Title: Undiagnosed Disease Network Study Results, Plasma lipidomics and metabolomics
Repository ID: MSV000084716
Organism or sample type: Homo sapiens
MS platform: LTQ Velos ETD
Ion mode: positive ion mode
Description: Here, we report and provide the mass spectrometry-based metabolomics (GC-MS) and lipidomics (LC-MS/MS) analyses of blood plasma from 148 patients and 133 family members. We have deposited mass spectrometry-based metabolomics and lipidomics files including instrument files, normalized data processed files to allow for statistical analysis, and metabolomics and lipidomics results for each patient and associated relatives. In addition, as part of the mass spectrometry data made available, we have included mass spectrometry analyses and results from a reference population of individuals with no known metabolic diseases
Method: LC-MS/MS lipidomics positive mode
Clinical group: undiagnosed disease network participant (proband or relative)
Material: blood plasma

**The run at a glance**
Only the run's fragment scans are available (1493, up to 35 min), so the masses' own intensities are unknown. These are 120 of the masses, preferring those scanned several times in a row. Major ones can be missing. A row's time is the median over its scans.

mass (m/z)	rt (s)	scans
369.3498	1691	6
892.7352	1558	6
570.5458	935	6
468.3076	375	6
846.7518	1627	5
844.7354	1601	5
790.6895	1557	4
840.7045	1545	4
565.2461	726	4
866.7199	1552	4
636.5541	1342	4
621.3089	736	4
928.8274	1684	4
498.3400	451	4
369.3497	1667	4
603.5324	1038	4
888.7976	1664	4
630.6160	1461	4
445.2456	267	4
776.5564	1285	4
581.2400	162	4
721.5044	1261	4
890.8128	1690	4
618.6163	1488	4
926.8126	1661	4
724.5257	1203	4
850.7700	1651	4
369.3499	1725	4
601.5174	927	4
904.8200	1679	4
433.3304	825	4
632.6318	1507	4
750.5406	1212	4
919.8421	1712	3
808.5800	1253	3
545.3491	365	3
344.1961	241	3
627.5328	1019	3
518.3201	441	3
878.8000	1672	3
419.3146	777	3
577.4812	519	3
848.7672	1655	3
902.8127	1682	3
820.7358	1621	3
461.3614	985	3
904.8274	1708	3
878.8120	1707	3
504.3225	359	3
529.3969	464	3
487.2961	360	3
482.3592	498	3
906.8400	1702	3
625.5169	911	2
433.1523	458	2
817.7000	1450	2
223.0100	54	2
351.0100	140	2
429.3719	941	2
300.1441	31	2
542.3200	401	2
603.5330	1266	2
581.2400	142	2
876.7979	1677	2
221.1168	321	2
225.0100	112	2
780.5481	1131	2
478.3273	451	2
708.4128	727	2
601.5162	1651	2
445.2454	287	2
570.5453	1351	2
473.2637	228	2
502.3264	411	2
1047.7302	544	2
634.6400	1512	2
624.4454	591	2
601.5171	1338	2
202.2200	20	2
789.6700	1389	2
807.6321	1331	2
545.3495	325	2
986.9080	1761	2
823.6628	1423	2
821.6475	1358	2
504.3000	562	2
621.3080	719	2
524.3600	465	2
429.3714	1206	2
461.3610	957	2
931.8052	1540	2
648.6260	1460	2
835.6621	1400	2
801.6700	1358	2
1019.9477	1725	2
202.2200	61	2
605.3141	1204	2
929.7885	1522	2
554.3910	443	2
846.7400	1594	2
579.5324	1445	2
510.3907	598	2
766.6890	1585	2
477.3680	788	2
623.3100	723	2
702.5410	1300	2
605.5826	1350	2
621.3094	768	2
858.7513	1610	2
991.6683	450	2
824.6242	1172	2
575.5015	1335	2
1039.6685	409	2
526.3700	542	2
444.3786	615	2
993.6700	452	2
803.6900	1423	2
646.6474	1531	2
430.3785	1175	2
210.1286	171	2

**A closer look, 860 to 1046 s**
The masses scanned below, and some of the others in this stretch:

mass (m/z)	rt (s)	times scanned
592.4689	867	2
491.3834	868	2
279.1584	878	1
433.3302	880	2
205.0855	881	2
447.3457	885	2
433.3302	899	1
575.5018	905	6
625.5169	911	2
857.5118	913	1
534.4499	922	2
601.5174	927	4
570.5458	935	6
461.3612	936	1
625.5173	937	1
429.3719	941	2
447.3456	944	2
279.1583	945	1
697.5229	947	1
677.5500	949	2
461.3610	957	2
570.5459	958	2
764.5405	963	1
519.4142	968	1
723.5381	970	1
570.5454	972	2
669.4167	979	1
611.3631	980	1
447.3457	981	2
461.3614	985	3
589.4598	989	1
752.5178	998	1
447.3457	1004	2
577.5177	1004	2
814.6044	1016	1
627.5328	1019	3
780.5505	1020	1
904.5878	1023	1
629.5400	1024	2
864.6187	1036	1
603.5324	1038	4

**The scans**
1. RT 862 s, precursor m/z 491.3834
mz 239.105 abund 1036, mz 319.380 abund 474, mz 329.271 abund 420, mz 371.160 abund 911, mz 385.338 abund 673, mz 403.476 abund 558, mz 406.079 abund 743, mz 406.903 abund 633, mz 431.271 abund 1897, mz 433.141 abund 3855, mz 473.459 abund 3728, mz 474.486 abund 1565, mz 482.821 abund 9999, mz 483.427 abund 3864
Tentative composition C29H51N2O4+. This scan alone may not settle the call. Much of the strong signal is not assigned to this ion.

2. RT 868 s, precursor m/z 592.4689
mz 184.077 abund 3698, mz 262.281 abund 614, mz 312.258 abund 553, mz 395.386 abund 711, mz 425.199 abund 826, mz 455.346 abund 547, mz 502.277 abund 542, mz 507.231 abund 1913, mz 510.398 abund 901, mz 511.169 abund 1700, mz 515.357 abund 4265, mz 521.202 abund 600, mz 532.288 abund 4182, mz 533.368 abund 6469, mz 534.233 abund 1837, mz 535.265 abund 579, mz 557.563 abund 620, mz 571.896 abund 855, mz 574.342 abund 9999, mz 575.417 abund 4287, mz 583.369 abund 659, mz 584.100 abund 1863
Tentative composition C32H67NO6P+. Much of the strong signal is not assigned to this ion.

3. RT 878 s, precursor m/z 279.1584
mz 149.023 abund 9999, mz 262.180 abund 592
Ion C16H23O4+, likely [M+H]+ of C16H22O4; structure open.
Peaks: 149.023 = C8H5O3+ (C8H18O lost)

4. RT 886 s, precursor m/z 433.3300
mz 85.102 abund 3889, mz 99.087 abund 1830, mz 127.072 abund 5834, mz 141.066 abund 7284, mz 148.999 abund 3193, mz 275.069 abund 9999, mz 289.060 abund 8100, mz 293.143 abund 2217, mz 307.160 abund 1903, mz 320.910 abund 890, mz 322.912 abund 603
Tentative composition C27H45O4+. This scan alone may not settle the call. Much of the strong signal is not assigned to this ion.

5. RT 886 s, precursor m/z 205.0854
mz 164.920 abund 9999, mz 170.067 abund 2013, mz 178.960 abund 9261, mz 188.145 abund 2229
Tentative composition C12H13O3+.

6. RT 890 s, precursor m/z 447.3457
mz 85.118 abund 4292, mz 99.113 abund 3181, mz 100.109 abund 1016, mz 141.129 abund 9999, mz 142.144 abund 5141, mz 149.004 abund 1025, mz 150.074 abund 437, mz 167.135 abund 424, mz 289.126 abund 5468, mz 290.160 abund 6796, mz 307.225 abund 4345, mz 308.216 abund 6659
Tentative composition C28H47O4+. Much of the strong signal is not assigned to this ion.

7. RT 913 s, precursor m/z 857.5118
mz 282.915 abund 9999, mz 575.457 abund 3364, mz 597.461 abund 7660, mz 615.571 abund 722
Tentative composition C43H79NaO13P+. This scan alone may not settle the call.

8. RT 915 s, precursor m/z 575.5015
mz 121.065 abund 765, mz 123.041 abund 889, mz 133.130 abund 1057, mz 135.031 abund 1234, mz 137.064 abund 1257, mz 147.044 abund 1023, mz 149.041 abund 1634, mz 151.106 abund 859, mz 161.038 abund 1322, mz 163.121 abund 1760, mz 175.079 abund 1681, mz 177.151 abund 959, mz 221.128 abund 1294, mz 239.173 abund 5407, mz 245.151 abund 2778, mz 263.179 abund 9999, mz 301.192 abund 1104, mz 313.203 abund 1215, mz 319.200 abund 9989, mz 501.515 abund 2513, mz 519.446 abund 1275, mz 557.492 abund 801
Tentative composition C37H67O4+. This scan alone may not settle the call. Much of the strong signal is not assigned to this ion.

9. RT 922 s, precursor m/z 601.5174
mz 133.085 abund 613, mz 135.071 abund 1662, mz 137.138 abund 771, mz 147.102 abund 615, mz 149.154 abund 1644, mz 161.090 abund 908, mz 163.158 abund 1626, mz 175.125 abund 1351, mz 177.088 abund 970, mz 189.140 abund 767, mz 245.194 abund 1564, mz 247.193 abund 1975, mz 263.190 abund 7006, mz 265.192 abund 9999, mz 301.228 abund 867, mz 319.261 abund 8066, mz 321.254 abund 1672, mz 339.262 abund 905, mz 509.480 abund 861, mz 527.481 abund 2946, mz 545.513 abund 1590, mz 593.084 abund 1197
By mass alone: 147.102 C7H15O3+.

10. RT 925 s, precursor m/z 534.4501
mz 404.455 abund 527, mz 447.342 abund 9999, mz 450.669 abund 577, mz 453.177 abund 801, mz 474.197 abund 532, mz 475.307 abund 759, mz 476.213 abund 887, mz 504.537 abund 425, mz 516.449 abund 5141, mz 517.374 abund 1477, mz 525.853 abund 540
Tentative composition C33H60NO4+. This scan alone may not settle the call. Much of the strong signal is not assigned to this ion.

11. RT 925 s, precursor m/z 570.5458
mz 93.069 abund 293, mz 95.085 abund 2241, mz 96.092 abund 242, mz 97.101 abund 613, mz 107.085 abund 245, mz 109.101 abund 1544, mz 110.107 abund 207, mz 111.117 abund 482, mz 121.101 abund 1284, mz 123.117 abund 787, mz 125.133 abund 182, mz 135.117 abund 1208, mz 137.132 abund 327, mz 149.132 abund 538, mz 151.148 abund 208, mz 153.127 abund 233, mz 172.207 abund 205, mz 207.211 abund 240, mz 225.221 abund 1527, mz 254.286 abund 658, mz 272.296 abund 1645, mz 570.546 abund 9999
Formula candidates: C35H72NO4+ 0.60. Under C35H72NO4+: fragment formulas: 272.296 C17H38NO+, 254.286 C17H36N+, 225.221 C15H29O+, 207.211 C15H27+, 153.127 C10H17O+, 151.148 C11H19+, 149.132 C11H17+, 137.132 C10H17+, 135.117 C10H15+, 125.133 C9H17+, 123.117 C9H15+, 121.101 C9H13+, 111.117 C8H15+, 109.101 C8H13+, 107.085 C8H11+, 97.101 C7H13+, 95.085 C7H11+, 93.069 C7H9+.

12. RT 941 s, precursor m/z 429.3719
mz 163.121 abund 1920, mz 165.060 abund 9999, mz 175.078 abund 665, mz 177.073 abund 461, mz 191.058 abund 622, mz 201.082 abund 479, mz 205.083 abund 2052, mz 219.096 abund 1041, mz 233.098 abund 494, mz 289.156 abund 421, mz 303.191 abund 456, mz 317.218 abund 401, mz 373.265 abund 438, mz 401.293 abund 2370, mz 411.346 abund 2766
Composition C29H49O2+; not identified further. This scan alone may not settle the call. Much of the strong signal is not assigned to this ion.

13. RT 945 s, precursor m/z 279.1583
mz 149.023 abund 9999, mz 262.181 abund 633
Ion C16H23O4+, likely [M+H]+ of C16H22O4; structure open.
Peaks: 149.023 = C8H5O3+ (C8H18O lost)
Structure candidates for C16H22O4 [M+H]+, most likely first: Diisobutyl phthalate, CC(C)COC(=O)c1ccccc1C(=O)OCC(C)C, p=0.27; Dibutyl phthalate, CCCCOC(=O)c1ccccc1C(=O)OCCCC, p=0.09; Octyl hydrogen phthalate, CCCCCCCCOC(=O)c1ccccc1C(=O)O, p=0.07; something else, p=0.57

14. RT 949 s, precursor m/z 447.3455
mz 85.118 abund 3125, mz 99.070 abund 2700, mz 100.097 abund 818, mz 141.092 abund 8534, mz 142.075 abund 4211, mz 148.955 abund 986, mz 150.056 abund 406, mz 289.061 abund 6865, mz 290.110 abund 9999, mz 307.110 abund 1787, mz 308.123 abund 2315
Tentative composition C28H47O4+. Much of the strong signal is not assigned to this ion.

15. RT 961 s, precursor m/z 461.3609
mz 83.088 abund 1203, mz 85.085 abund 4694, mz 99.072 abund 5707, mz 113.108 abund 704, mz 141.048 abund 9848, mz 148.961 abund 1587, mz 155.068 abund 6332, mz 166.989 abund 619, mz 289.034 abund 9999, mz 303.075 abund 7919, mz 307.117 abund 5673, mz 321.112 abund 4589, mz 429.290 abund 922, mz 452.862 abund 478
Composition C29H49O4+; not identified further. This scan alone may not settle the call. Much of the strong signal is not assigned to this ion.

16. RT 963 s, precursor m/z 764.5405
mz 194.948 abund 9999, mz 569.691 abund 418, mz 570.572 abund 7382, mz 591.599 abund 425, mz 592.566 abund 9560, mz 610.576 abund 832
Tentative composition C40H79NO10P+. This scan alone may not settle the call.
Peaks: 610.576 = C38H76NO4+ (C2H3O6P lost); 592.566 = C38H74NO3+ (C2H5O7P lost)

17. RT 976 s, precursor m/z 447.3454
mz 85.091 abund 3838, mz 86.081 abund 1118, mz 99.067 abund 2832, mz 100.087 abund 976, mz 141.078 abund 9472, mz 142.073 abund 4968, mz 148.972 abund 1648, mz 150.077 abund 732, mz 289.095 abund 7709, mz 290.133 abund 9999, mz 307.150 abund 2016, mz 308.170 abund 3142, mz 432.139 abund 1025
Tentative composition C28H47O4+. This scan alone may not settle the call. Much of the strong signal is not assigned to this ion.

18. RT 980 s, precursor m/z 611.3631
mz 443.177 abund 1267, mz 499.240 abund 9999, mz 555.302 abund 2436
Tentative composition C40H52O3P+.
Peaks: 555.302 = C36H44O3P+ (C4H8 lost); 499.240 = C32H36O3P+ (C8H16 lost); 443.177 = C28H28O3P+ (C12H24 lost)
Structure candidates for C40H51O3P [M+H]+, most likely first: CC(C)(C)c1ccc(OP(Oc2ccc(-c3ccccc3)cc2)Oc2ccc(C(C)(C)C)cc2C(C)(C)C)c(C(C)(C)C)c1 (in silico), p=0.10; something else, p=0.90

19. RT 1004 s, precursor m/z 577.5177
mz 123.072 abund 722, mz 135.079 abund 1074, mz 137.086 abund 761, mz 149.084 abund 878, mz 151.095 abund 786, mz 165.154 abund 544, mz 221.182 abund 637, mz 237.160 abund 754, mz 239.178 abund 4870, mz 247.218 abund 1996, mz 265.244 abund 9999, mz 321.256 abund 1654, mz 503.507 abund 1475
Composition C37H69O4+; not identified further. This scan alone may not settle the call.

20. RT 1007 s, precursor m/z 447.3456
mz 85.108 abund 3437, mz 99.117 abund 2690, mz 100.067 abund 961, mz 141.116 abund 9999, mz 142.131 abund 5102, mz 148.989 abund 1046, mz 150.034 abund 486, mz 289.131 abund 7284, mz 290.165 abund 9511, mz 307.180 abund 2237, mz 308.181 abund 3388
Tentative composition C28H47O4+. This scan alone may not settle the call. Much of the strong signal is not assigned to this ion.

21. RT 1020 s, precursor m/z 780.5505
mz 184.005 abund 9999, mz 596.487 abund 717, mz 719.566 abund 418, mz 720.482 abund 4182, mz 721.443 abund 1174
Tentative composition C44H79NO8P+. Much of the strong signal is not assigned to this ion.

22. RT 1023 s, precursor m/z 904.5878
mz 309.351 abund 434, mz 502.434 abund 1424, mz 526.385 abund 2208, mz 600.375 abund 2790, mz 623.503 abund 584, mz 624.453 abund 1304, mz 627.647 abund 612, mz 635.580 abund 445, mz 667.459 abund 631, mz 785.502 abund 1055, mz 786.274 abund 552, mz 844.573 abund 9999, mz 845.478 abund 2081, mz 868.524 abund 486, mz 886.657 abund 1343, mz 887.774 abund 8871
Tentative composition C47H87NO13P+.
Peaks: 844.573 = C45H83NO11P+ (C2H4O2 lost); 624.453 = C36H65O6P+•; 623.503 = C34H72O7P+; 600.375 = C31H54NO10+; 526.385 = C26H57NO7P+; 309.351 = C22H45+

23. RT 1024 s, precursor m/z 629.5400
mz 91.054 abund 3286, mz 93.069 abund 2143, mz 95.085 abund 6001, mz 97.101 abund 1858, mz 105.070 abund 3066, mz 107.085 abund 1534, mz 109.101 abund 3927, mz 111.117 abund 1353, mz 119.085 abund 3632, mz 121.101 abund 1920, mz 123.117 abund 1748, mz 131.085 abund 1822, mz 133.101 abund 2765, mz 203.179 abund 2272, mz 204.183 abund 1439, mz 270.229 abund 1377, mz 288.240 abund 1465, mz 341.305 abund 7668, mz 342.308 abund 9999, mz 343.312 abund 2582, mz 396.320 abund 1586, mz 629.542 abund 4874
By mass alone: 133.101 C10H13+, 131.085 C10H11+, 123.117 C9H15+, 121.101 C9H13+, 119.085 C9H11+, 111.117 C8H15+, 109.101 C8H13+, 107.085 C8H11+, 105.070 C8H9+, 97.101 C7H13+, 95.085 C7H11+, 93.069 C7H9+, 91.054 C7H7+. Possible markers: 91.054 (benzyl or tropylium).

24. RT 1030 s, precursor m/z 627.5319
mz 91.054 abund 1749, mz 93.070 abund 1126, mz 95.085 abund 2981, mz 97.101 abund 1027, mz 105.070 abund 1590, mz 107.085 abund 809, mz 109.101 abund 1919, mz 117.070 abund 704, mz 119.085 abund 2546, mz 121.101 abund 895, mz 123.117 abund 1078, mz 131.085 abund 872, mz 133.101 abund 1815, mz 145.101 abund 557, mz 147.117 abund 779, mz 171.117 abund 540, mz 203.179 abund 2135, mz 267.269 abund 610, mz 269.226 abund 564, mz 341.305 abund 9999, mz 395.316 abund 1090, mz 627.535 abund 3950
Tentative composition C41H71O4+.
Peaks: 627.535 = C41H71O4+ (precursor); 395.316 = C24H43O4+; 341.305 = C21H41O3+; 269.226 = C20H29+; 267.269 = C18H35O+; 203.179 = C15H23+; 171.117 = C13H15+; 147.117 = C11H15+; 145.101 = C11H13+; 133.101 = C10H13+; 131.085 = C10H11+; 123.117 = C9H15+; 121.101 = C9H13+; 119.085 = C9H11+; 117.070 = C9H9+; 109.101 = C8H13+; 107.085 = C8H11+; 105.070 = C8H9+; 97.101 = C7H13+; 95.085 = C7H11+; 93.070 = C7H9+; 91.054 = C7H7+

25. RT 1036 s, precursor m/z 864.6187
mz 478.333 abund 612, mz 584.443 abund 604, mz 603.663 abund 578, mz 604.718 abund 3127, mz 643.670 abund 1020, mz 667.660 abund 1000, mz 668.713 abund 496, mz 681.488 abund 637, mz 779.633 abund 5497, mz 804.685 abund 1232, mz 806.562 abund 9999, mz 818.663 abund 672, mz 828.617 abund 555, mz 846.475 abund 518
Tentative composition C46H90NO11S+. This scan alone may not settle the call.

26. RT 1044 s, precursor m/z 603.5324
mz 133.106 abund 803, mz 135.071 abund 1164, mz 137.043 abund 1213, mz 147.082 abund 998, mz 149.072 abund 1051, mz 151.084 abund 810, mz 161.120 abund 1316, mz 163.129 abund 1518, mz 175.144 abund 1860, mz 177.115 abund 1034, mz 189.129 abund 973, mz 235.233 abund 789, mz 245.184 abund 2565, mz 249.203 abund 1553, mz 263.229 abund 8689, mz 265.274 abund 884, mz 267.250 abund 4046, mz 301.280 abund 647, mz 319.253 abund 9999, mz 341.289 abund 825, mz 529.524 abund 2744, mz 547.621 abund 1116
Tentative composition C39H71O4+. This scan alone may not settle the call. Much of the strong signal is not assigned to this ion.

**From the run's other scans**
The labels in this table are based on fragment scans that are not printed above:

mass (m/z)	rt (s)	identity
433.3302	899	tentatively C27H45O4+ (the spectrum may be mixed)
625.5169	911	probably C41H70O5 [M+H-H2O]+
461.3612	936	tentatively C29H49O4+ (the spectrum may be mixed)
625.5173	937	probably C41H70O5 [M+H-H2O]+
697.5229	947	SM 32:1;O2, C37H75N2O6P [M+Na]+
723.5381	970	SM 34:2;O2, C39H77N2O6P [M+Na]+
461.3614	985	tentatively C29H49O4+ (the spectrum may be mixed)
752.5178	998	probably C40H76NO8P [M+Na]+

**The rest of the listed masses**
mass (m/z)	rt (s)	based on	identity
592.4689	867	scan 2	tentatively C32H67NO6P+ (the spectrum may be mixed)
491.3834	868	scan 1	tentatively C29H51N2O4+ (the spectrum may be mixed)
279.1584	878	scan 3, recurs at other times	probably C16H22O4 [M+H]+ (perhaps background, or a peak's tail)
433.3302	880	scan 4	tentatively C27H45O4+ (the spectrum may be mixed)
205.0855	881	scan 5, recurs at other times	tentatively C12H13O3+ (perhaps background, or a peak's tail)
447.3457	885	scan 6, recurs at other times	tentatively C28H47O4+ (the spectrum may be mixed) (perhaps background, or a peak's tail)
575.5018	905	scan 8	tentatively C37H67O4+ (the spectrum may be mixed)
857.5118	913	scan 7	tentatively C43H79NaO13P+
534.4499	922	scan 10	tentatively C33H60NO4+ (the spectrum may be mixed)
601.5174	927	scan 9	unknown
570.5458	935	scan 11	unknown
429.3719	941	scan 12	probably C29H49O2+ (the spectrum may be mixed)
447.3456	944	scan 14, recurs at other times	tentatively C28H47O4+ (the spectrum may be mixed) (perhaps background, or a peak's tail)
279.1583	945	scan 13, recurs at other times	probably C16H22O4 [M+H]+ (perhaps background, or a peak's tail)
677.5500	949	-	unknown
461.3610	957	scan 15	probably C29H49O4+ (the spectrum may be mixed)
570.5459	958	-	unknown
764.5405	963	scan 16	tentatively C40H79NO10P+
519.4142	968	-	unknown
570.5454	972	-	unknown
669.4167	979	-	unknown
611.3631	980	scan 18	tentatively C40H52O3P+
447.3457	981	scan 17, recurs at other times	tentatively C28H47O4+ (the spectrum may be mixed) (perhaps background, or a peak's tail)
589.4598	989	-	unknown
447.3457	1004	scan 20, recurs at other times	tentatively C28H47O4+ (the spectrum may be mixed) (perhaps background, or a peak's tail)
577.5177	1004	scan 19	probably C37H69O4+
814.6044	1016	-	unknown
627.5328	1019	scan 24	tentatively C41H71O4+
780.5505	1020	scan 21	tentatively C44H79NO8P+ (the spectrum may be mixed)
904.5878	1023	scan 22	tentatively C47H87NO13P+
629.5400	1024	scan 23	unknown
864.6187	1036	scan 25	tentatively C46H90NO11S+
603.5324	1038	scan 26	tentatively C39H71O4+ (the spectrum may be mixed)